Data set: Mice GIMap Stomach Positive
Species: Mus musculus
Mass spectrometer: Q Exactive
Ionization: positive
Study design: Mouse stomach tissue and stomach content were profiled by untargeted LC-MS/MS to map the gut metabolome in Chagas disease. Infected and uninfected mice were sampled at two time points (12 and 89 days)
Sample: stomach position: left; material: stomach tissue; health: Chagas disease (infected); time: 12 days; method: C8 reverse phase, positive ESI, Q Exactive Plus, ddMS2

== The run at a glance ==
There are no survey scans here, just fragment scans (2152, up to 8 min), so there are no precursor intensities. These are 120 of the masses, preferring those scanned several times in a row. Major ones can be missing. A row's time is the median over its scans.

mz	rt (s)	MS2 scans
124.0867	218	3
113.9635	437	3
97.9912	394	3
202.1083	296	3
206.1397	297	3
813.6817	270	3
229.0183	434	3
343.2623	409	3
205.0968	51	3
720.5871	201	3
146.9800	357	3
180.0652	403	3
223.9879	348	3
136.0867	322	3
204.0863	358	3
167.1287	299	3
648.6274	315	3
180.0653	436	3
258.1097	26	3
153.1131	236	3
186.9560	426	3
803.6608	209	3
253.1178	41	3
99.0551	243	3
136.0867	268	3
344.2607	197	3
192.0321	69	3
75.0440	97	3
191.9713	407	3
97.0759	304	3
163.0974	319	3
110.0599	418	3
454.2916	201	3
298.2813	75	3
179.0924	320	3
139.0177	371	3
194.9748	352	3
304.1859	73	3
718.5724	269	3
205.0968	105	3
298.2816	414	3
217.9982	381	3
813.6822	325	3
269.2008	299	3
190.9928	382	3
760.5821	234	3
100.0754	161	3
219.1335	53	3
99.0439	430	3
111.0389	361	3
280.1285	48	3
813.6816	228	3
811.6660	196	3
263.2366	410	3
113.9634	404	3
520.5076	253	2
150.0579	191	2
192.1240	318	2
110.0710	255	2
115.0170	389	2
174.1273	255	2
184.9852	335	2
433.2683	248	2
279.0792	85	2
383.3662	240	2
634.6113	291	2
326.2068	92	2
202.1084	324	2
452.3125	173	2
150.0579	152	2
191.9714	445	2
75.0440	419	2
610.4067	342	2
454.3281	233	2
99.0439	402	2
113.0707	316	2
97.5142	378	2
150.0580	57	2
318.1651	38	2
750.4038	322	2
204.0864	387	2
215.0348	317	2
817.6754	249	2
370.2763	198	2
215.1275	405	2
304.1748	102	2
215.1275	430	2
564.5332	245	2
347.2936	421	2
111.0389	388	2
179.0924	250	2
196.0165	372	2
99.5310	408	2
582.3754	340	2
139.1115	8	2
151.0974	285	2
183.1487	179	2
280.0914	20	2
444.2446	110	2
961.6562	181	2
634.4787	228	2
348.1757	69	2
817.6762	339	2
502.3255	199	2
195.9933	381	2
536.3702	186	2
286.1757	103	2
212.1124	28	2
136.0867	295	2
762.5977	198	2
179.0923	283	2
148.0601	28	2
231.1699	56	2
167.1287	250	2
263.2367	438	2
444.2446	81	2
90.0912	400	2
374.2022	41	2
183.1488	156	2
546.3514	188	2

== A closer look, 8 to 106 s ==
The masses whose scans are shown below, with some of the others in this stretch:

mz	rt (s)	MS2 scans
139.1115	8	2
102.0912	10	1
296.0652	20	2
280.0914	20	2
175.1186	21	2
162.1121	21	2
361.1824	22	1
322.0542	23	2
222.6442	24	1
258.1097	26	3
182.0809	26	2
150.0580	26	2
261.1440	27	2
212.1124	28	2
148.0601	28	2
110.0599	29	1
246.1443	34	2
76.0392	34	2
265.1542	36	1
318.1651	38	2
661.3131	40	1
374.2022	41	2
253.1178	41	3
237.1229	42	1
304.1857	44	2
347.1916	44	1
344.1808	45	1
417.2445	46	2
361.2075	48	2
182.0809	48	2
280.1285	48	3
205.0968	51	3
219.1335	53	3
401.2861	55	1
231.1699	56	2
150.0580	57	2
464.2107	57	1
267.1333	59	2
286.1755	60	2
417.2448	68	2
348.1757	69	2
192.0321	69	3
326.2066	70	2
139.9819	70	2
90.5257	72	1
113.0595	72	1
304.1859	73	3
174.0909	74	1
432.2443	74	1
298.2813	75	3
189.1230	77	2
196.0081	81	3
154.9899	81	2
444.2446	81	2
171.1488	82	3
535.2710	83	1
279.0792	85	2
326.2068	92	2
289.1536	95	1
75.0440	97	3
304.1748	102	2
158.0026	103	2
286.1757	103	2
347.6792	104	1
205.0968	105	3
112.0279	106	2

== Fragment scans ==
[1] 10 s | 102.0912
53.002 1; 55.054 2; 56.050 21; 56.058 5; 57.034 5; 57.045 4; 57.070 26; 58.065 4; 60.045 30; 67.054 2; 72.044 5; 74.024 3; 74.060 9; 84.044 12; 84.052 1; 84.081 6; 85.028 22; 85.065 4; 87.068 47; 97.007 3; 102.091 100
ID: The ion is C5H12NO+.
Peaks: 102.091: precursor | 85.065: C5H9O+ loss of NH3 | 84.081: C5H10N+ loss of H2O | 74.060: C3H8NO+ loss of C2H4 | 72.044: C3H6NO+ loss of C2H6 | 60.045: C2H6NO+ loss of C3H6 | 58.065: C3H8N+ loss of C2H4O | 57.070: C4H9+ loss of CH3NO | 57.034: C3H5O+ loss of C2H7N | 56.050: C3H6N+ loss of C2H6O

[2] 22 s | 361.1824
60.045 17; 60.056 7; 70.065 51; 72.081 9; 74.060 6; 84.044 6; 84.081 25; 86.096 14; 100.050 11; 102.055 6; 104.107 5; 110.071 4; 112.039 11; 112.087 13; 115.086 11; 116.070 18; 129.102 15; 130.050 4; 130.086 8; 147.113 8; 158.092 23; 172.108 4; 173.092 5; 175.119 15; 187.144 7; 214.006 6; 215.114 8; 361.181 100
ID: C13H25N6O6+; most likely C13H24N6O6 as [M+H]+. No structure assigned. Likely class: Polypeptides.
Peaks: 361.181: precursor | 215.114: C8H15N4O3+ loss of C5H10N2O3 | 187.144: C9H19N2O2+ loss of C4H6N4O4 | 175.119: C6H15N4O2+ loss of C7H10N2O4 | 173.092: C7H13N2O3+ loss of C6H12N4O3 | 172.108: C7H14N3O2+ loss of C6H11N3O4 | 158.092: C6H12N3O2+ | 147.113: C6H15N2O2+ | 130.086: C6H12NO2+ | 130.050: C5H8NO3+ | 129.102: C6H13N2O+ | 116.070: C5H10NO2+ | 115.086: C5H11N2O+ | 112.087: C5H10N3+ | 112.039: C5H6NO2+ | 110.071: C5H8N3+ | 104.107: C5H14NO+ | 102.055: C4H8NO2+ | 100.050: C3H6N3O+ | 86.096: C5H12N+ | 84.081: C5H10N+ | 84.044: C4H6NO+ | 74.060: C3H8NO+ | 72.081: C4H10N+ | 70.065: C4H8N+ | 60.045: C2H6NO+

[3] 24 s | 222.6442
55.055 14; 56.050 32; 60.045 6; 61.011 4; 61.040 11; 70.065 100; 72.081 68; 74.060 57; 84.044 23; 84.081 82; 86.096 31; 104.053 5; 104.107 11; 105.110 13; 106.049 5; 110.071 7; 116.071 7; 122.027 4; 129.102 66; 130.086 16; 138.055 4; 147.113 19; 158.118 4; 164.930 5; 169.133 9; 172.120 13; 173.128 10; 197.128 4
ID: No confident formula. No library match.

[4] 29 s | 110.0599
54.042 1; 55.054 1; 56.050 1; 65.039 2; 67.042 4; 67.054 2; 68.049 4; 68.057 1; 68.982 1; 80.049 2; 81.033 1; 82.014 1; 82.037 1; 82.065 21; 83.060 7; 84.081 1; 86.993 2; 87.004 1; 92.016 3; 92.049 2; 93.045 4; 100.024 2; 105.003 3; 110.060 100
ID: The ion is C6H8NO+.
Peaks: 110.060: precursor | 92.049: C6H6N+ loss of H2O | 82.065: C5H8N+ loss of CO | 80.049: C5H6N+ loss of CH2O | 68.049: C4H6N+ loss of C2H2O | 67.054: C5H7+ loss of HNCO | 65.039: C5H5+ loss of CH3NO | 56.050: C3H6N+ loss of C3H2O | 55.054: C4H7+ loss of C2HNO

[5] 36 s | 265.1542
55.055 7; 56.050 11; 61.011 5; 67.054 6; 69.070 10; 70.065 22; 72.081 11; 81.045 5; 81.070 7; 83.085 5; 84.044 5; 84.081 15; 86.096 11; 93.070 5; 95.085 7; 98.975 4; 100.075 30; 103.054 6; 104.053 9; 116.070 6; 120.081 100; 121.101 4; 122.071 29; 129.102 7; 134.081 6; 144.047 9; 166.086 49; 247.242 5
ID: C14H21N2O3+; most likely C14H20N2O3 as [M+H]+. No structure assigned. Likely class: Carboxylic acids and derivatives.
Peaks: 166.086: C9H12NO2+ loss of C5H9NO | 134.081: C5H12NO3+ loss of C9H9N | 129.102: C6H13N2O+ loss of C8H8O2 | 121.101: C9H13+ loss of C5H8N2O3 | 120.081: C8H10N+ loss of C6H11NO3 | 116.070: C5H10NO2+ loss of C9H11NO | 103.054: C8H7+ loss of C6H14N2O3 | 100.075: C5H10NO+ loss of C9H11NO2 | 95.085: C7H11+ loss of C7H10N2O3 | 93.070: C7H9+ loss of C7H12N2O3 | 86.096: C5H12N+ loss of C9H9NO3 | 84.081: C5H10N+ loss of C9H11NO3 | 84.044: C4H6NO+ loss of C10H15NO2 | 83.085: C6H11+ loss of C8H10N2O3 | 81.070: C6H9+ loss of C8H12N2O3 | 81.045: C4H5N2+ loss of C10H16O3 | 72.081: C4H10N+ loss of C10H11NO3 | 70.065: C4H8N+ loss of C10H13NO3 | 69.070: C5H9+ loss of C9H12N2O3 | 67.054: C5H7+ loss of C9H14N2O3 | 56.050: C3H6N+ | 55.055: C4H7+
Candidates for C14H20N2O3 [M+H]+, with the chance of each: 2-[(4-amino-2-methylbutanoyl)amino]-3-phenylpropanoic acid, CC(CCN)C(=O)NC(Cc1ccccc1)C(=O)O, p=6% | 2-(5-aminopentanoylamino)-3-phenylpropanoic acid, NCCCCC(=O)NC(Cc1ccccc1)C(=O)O, p=5% | not listed, p=89%

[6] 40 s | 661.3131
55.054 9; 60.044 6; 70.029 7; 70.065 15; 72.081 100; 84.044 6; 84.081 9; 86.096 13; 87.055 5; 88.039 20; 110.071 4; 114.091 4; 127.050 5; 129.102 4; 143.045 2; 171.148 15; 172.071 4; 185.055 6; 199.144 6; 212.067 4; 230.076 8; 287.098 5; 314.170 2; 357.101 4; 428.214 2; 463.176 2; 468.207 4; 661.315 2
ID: Fragments with one fitting formula: 88.039 C3H6NO2+, 86.096 C5H12N+, 84.081 C5H10N+, 84.044 C4H6NO+, 72.081 C4H10N+, 70.065 C4H8N+, 70.029 C3H4NO+, 60.044 C2H6NO+, 55.054 C4H7+. No confident formula. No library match.

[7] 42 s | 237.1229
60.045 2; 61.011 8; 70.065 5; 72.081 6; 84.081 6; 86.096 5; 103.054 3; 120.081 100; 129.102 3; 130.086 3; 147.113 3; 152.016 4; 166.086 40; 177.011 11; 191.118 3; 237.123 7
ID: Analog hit: Glycyl-L-phenylalanine | NCC(=O)NC(Cc1ccccc1)C(=O)O | [M+H]+ | delta +14.0157 | +CH2. 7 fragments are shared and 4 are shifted. That gives C12H16N2O3 ([M+H]+). The link is tentative.
Peaks: 237.123: precursor | 191.118: C11H15N2O+ loss of CH2O2 | 166.086: C9H12NO2+ loss of C3H5NO | 129.102: C6H13N2O+ loss of C6H4O2 | 120.081: C8H10N+ loss of C4H7NO3 | 103.054: C8H7+ loss of C4H10N2O3 | 86.096: C5H12N+ loss of C7H5NO3 | 84.081: C5H10N+ loss of C7H7NO3 | 72.081: C4H10N+ loss of C8H7NO3 | 70.065: C4H8N+ loss of C8H9NO3

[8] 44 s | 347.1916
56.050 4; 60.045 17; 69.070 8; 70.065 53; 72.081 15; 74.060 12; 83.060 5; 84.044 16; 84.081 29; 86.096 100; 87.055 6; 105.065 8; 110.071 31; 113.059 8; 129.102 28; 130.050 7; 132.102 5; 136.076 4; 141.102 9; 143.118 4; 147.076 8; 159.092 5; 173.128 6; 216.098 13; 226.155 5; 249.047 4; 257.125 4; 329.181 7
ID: C14H27N4O6+; most likely C14H26N4O6 as [M+H]+. No structure assigned.
Peaks: 329.181: C14H25N4O5+ loss of H2O | 257.125: C10H17N4O4+ loss of C4H10O2 | 226.155: C11H20N3O2+ loss of C3H7NO4 | 216.098: C8H14N3O4+ loss of C6H13NO2 | 173.128: C8H17N2O2+ loss of C6H10N2O4 | 159.092: C10H11N2+ | 147.076: C5H11N2O3+ | 143.118: C7H15N2O+ | 141.102: C7H13N2O+ | 136.076: C8H10NO+ | 132.102: C6H14NO2+ | 130.050: C5H8NO3+ | 129.102: C6H13N2O+ | 113.059: C6H9O2+ | 110.071: C5H8N3+ | 105.065: C3H9N2O2+ | 87.055: C3H7N2O+ | 86.096: C5H12N+ | 84.081: C5H10N+ | 84.044: C4H6NO+ | 83.060: C4H7N2+ | 74.060: C3H8NO+ | 72.081: C4H10N+ | 70.065: C4H8N+ | 69.070: C5H9+ | 60.045: C2H6NO+ | 56.050: C3H6N+

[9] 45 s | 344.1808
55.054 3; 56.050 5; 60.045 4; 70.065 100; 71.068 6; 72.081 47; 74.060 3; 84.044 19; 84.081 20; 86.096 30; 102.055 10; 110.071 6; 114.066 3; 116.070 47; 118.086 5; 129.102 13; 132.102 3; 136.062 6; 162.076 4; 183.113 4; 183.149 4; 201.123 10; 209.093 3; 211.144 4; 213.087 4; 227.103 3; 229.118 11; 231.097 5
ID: C15H26N3O6+; most likely C15H25N3O6 as [M+H]+. No structure assigned. Likely class: Carboxylic acids and derivatives.
Peaks: 231.097: C9H15N2O5+ loss of C6H11NO | 229.118: C10H17N2O4+ loss of C5H9NO2 | 201.123: C9H17N2O3+ loss of C6H9NO3 | 129.102: C6H13N2O+ | 118.086: C5H12NO2+ | 116.070: C5H10NO2+ | 110.071: C5H8N3+ | 102.055: C4H8NO2+ | 86.096: C5H12N+ | 84.081: C5H10N+ | 84.044: C4H6NO+ | 72.081: C4H10N+ | 70.065: C4H8N+ | 56.050: C3H6N+
Candidates for C15H25N3O6 [M+H]+, with the chance of each: Glu-Val-Pro, CC(C)C(NC(=O)C(N)CCC(=O)O)C(=O)N1CCCC1C(=O)O, p=51% | Val-Glu-Pro, CC(C)C(N)C(=O)NC(CCC(=O)O)C(=O)N1CCCC1C(=O)O, p=4% | Pro-Glu-Val, CC(C)C(NC(=O)C(CCC(=O)O)NC(=O)C1CCCN1)C(=O)O, p=4% | not listed, p=41%

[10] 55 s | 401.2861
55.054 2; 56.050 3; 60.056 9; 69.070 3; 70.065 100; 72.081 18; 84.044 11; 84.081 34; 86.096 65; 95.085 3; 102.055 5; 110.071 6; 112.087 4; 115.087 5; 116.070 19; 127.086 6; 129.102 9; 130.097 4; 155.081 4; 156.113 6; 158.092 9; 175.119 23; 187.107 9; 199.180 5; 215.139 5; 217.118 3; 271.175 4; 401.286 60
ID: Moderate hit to leucylisoleucylarginine, C(=O)(O)C(CCCN=C(N)N)NC(=O)C(NC(=O)C(N)CC(C)C)C(C)CC; C18H36N6O4 as [M+H]+. The formula is firmer than the structure. The isomer leucylleucylarginine (CC(C)CC(N)C(=O)NC(CC(C)C)C(=O)NC(CCCN=C(N)N)C(=O)O) fits about as well.
Peaks: 401.286: precursor | 271.175: C12H23N4O3+ loss of C6H14N2O | 199.180: C11H23N2O+ | 187.107: C8H15N2O3+ | 175.119: C6H15N4O2+ | 158.092: C6H12N3O2+ | 156.113: C7H14N3O+ | 130.097: C5H12N3O+ | 129.102: C6H13N2O+ | 116.070: C5H10NO2+ | 115.087: C5H11N2O+ | 112.087: C5H10N3+ | 110.071: C5H8N3+ | 102.055: C4H8NO2+ | 86.096: C5H12N+ | 84.081: C5H10N+ | 84.044: C4H6NO+ | 72.081: C4H10N+ | 70.065: C4H8N+ | 69.070: C5H9+

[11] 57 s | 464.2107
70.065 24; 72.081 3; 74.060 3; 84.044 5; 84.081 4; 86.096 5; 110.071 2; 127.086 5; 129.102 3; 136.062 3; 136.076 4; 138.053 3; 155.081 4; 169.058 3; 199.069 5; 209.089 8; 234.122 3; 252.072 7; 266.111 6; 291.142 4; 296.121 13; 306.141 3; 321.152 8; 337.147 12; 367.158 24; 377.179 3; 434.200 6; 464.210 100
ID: C19H31N5NaO7+; most likely C19H31N5O7 as [M+Na]+. No structure assigned.
Peaks: 464.210: precursor | 434.200: C18H29N5NaO6+ loss of CH2O | 377.179: C16H26N4NaO5+ loss of C3H5NO2 | 367.158: C14H24N4NaO6+ loss of C5H7NO | 337.147: C13H22N4NaO5+ loss of C6H9NO2 | 321.152: C13H22N4NaO4+ loss of C6H9NO3 | 306.141: C13H21N3NaO4+ loss of C6H10N2O3 | 296.121: C11H19N3NaO5+ loss of C8H12N2O2 | 266.111: C10H17N3NaO4+ loss of C9H14N2O3 | 252.072: C9H10N5O4+ | 234.122: C10H17N3NaO2+ | 209.089: C8H14N2NaO3+ | 199.069: C6H12N2NaO4+ | 169.058: C5H10N2NaO3+ | 155.081: C7H11N2O2+ | 138.053: C5H9NNaO2+ | 136.076: C8H10NO+ | 136.062: C5H6N5+ | 129.102: C6H13N2O+ | 127.086: C6H11N2O+ | 110.071: C5H8N3+ | 86.096: C5H12N+ | 84.081: C5H10N+ | 84.044: C4H6NO+ | 74.060: C3H8NO+ | 72.081: C4H10N+ | 70.065: C4H8N+
Candidates for C19H31N5O7 [M+Na]+, with the chance of each: CC(NC(=O)C1CCCN1C(=O)C(C)NC(=O)C(N)CO)C(=O)N1CCCC1C(=O)O (in silico), p=21% | not listed, p=79%

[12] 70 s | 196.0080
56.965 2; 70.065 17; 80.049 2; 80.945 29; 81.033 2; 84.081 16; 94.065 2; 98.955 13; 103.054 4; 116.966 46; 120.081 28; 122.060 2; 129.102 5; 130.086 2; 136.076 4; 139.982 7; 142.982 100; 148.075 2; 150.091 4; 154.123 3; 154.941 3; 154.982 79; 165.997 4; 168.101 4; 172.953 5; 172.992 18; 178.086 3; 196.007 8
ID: Reads as metal adduct ion.

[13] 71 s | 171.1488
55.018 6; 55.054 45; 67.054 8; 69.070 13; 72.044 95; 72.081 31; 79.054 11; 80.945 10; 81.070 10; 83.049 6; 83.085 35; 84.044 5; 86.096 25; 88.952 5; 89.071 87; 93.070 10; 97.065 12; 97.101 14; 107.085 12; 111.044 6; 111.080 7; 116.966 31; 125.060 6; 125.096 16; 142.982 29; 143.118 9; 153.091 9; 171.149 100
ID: C9H19N2O+; most likely C9H18N2O as [M+H]+. No structure assigned.
Peaks: 171.149: precursor | 143.118: C7H15N2O+ loss of C2H4 | 125.096: C8H13O+ loss of CH6N2 | 111.080: C7H11O+ loss of C2H8N2 | 107.085: C8H11+ | 97.101: C7H13+ loss of C2H6N2O | 97.065: C6H9O+ loss of C3H10N2 | 93.070: C7H9+ | 89.071: C3H9N2O+ loss of C6H10 | 86.096: C5H12N+ loss of C4H7NO | 84.044: C4H6NO+ loss of C5H13N | 83.085: C6H11+ loss of C3H8N2O | 83.049: C5H7O+ loss of C4H12N2 | 81.070: C6H9+ loss of C3H10N2O | 79.054: C6H7+ | 72.081: C4H10N+ loss of C5H9NO | 72.044: C3H6NO+ loss of C6H13N | 69.070: C5H9+ loss of C4H10N2O | 67.054: C5H7+ loss of C4H12N2O | 55.054: C4H7+ loss of C5H12N2O | 55.018: C3H3O+ loss of C6H16N2
Candidates for C9H18N2O [M+H]+, with the chance of each: 3-Cyclohexyl-1,1-dimethylurea, CN(C)C(=O)NC1CCCCC1, p=40% | [(E)-hex-2-enyl] N,N-dimethylcarbamimidate, CCCC=CCOC(=N)N(C)C, p=6% | not listed, p=54%

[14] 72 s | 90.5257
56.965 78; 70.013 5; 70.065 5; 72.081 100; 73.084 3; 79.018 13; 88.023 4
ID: No confident formula. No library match.

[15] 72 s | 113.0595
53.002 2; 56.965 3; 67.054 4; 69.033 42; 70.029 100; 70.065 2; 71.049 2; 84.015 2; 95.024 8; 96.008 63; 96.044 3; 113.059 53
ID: Ion formula probably C6H9O2+. Possibly formed in the source.

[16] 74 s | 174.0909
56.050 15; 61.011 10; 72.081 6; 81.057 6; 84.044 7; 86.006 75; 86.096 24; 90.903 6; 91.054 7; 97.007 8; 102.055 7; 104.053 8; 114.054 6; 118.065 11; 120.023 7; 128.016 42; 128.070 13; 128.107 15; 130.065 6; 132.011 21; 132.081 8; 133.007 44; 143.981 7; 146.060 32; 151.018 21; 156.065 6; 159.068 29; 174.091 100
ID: The ion is C11H12NO+. Another ion of the same compound would help confirm this.

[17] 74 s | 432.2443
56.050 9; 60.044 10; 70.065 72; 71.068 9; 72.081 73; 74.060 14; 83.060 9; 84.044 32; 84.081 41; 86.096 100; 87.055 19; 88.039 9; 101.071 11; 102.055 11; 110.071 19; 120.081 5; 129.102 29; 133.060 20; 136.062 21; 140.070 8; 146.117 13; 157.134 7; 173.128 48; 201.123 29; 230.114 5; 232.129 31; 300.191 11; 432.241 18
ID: Ion formula probably C18H34N5O7+.
Peaks: 432.241: precursor | 300.191: C14H26N3O4+ loss of C4H8N2O3 | 232.129: C9H18N3O4+ | 230.114: C9H16N3O4+ | 201.123: C9H17N2O3+ | 173.128: C8H17N2O2+ | 146.117: C7H16NO2+ | 140.070: C7H10NO2+ | 136.062: C5H6N5+ | 133.060: C4H9N2O3+ | 129.102: C6H13N2O+ | 120.081: C8H10N+ | 110.071: C5H8N3+ | 102.055: C4H8NO2+ | 101.071: C4H9N2O+ | 88.039: C3H6NO2+ | 87.055: C3H7N2O+ | 86.096: C5H12N+ | 84.081: C5H10N+ | 84.044: C4H6NO+ | 83.060: C4H7N2+ | 74.060: C3H8NO+ | 72.081: C4H10N+ | 70.065: C4H8N+ | 60.044: C2H6NO+ | 56.050: C3H6N+

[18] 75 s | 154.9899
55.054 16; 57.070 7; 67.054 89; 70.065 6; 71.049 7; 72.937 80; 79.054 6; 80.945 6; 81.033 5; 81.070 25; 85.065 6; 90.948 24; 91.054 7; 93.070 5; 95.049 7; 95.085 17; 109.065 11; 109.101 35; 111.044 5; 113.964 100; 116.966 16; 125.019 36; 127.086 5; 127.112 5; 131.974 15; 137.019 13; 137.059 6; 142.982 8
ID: Probably not a sample metabolite as such: iron adduct ion, FeC4H7N2O+.

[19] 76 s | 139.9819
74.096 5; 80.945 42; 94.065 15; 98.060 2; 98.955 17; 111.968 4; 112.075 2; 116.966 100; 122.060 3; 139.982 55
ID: Reads as inorganic or metal-containing ion.

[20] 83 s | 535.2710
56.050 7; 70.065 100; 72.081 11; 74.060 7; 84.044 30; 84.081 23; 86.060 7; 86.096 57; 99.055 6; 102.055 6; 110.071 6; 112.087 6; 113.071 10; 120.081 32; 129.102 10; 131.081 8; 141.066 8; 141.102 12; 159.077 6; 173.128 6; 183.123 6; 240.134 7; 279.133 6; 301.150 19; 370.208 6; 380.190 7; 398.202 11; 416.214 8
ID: Ion formula probably C21H39N6O10+. Another ion of the same compound would help confirm this.
Peaks: 416.214: C17H30N5O7+ loss of C4H9NO3 | 380.190: C16H30NO9+ loss of C5H9N5O | 370.208: C16H28N5O5+ loss of C5H11NO5 | 279.133: C14H19N2O4+ | 240.134: C11H18N3O3+ | 183.123: C8H15N4O+ | 173.128: C8H17N2O2+ | 159.077: C6H11N2O3+ | 141.102: C7H13N2O+ | 141.066: C6H9N2O2+ | 131.081: C5H11N2O2+ | 129.102: C6H13N2O+ | 120.081: C8H10N+ | 113.071: C5H9N2O+ | 112.087: C5H10N3+ | 110.071: C5H8N3+ | 102.055: C4H8NO2+ | 99.055: C4H7N2O+ | 86.096: C5H12N+ | 86.060: C4H8NO+ | 84.081: C5H10N+ | 84.044: C4H6NO+ | 74.060: C3H8NO+ | 72.081: C4H10N+ | 70.065: C4H8N+ | 56.050: C3H6N+

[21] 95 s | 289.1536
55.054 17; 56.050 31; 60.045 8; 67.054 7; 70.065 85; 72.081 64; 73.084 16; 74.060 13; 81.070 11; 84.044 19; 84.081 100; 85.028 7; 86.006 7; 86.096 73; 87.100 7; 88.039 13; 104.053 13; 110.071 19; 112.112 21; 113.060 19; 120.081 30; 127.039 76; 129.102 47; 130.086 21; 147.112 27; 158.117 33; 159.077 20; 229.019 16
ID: Fragments with one fitting formula: 158.117 C8H16NO2+, 147.112 C6H15N2O2+, 130.086 C6H12NO2+, 129.102 C6H13N2O+, 127.039 C6H7O3+, 120.081 C8H10N+, 113.060 C6H9O2+, 112.112 C7H14N+, 110.071 C5H8N3+, 88.039 C3H6NO2+, 86.096 C5H12N+, 85.028 C4H5O2+, 84.081 C5H10N+, 84.044 C4H6NO+, 81.070 C6H9+, 74.060 C3H8NO+, 72.081 C4H10N+, 70.065 C4H8N+, 67.054 C5H7+, 60.045 C2H6NO+, 56.050 C3H6N+, 55.054 C4H7+. Possible markers: 120.081 (phenylalanine immonium), 110.071 (histidine immonium), 86.096 (leucine or isoleucine immonium). Candidate ion formulas, none certain: C16H21N2O3+, score 0.48. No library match.

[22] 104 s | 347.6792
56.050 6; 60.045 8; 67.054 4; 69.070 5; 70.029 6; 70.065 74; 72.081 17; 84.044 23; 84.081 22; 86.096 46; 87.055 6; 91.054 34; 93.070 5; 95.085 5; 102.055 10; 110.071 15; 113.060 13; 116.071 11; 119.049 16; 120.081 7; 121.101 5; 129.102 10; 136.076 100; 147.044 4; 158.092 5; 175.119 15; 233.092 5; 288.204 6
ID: Fragments with one fitting formula: 136.076 C8H10NO+, 129.102 C6H13N2O+, 121.101 C9H13+, 120.081 C8H10N+, 116.071 C5H10NO2+, 113.060 C6H9O2+, 110.071 C5H8N3+, 102.055 C4H8NO2+, 95.085 C7H11+, 91.054 C7H7+, 87.055 C3H7N2O+, 86.096 C5H12N+, 84.081 C5H10N+, 84.044 C4H6NO+, 72.081 C4H10N+, 70.065 C4H8N+, 70.029 C3H4NO+, 60.045 C2H6NO+, 56.050 C3H6N+. Possible markers: 136.076 (tyrosine immonium), 110.071 (histidine immonium), 91.054 (benzyl or tropylium). No confident formula. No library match.

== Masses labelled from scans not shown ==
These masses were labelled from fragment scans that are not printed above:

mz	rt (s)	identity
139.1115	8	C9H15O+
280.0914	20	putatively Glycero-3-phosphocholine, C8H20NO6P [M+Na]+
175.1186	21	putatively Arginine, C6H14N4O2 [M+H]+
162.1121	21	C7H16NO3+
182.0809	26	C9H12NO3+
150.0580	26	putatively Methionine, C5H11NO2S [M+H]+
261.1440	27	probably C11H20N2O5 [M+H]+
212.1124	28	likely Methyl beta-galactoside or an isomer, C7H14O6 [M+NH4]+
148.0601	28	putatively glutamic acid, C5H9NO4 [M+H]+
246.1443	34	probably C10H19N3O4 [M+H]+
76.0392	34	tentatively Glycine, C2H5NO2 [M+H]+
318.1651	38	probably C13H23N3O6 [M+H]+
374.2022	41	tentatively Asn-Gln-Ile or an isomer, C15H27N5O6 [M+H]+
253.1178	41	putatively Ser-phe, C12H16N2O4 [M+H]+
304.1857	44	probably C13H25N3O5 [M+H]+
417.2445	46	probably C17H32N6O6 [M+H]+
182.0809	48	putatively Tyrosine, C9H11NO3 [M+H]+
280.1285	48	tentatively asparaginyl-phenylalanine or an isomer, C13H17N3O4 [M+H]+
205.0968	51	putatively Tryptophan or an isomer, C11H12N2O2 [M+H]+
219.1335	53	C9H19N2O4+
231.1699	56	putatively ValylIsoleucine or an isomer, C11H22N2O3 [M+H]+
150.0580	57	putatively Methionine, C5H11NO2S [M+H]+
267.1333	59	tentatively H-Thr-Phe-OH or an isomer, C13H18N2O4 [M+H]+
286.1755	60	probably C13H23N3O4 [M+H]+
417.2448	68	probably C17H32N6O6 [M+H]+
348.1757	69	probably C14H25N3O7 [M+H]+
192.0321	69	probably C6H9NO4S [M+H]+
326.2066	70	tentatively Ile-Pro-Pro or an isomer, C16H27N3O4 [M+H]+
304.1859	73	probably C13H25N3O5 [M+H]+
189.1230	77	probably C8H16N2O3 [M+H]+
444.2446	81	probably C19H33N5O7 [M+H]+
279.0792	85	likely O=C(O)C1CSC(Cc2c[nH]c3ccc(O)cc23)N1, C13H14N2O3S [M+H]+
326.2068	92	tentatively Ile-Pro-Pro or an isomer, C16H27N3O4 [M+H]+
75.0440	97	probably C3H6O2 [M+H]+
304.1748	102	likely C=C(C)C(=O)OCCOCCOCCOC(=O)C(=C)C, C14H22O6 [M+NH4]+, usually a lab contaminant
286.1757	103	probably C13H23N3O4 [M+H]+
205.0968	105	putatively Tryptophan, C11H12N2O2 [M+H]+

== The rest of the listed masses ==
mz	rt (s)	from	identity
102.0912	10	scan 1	C5H12NO+
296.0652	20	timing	probably [M+K]+ of the molecule that gives 280.0914 (putatively Glycero-3-phosphocholine)
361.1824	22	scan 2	probably C13H24N6O6 [M+H]+
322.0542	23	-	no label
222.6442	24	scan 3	no label
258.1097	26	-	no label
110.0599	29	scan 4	C6H8NO+
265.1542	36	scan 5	probably C14H20N2O3 [M+H]+
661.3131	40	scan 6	no label
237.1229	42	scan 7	probably C12H16N2O3 [M+H]+
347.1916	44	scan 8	probably C14H26N4O6 [M+H]+
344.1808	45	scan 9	probably C15H25N3O6 [M+H]+
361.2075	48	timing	probably [M+NH4]+ of the molecule that gives 344.1808 (C15H25N3O6)
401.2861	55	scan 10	tentatively leucylisoleucylarginine or an isomer, C18H36N6O4 [M+H]+
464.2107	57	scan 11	probably C19H31N5O7 [M+Na]+
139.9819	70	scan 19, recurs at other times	probably an inorganic or metal-containing ion (perhaps background, or a peak's tail)
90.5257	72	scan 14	no label
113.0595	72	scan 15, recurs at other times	tentatively C6H9O2+ (perhaps background, or a peak's tail)
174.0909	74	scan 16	probably C11H12NO+
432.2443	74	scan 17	tentatively C18H34N5O7+
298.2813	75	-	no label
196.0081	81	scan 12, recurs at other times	probably a metal adduct ion (perhaps background, or a peak's tail)
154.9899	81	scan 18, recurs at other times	probably an iron adduct ion (perhaps background, or a peak's tail)
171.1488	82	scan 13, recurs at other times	probably C9H18N2O [M+H]+ (perhaps background, or a peak's tail)
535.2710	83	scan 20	tentatively C21H39N6O10+
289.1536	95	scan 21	no label
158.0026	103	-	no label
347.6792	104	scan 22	no label
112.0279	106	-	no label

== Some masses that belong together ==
- At 20 s, 2 masses probably come from one molecule, putatively Glycero-3-phosphocholine (C8H20NO6P): 280.0914 [M+Na]+ and 296.0652 [M+K]+.
- At 45 s, 2 masses probably come from one molecule, C15H25N3O6: 344.1808 [M+H]+ and 361.2075 [M+NH4]+.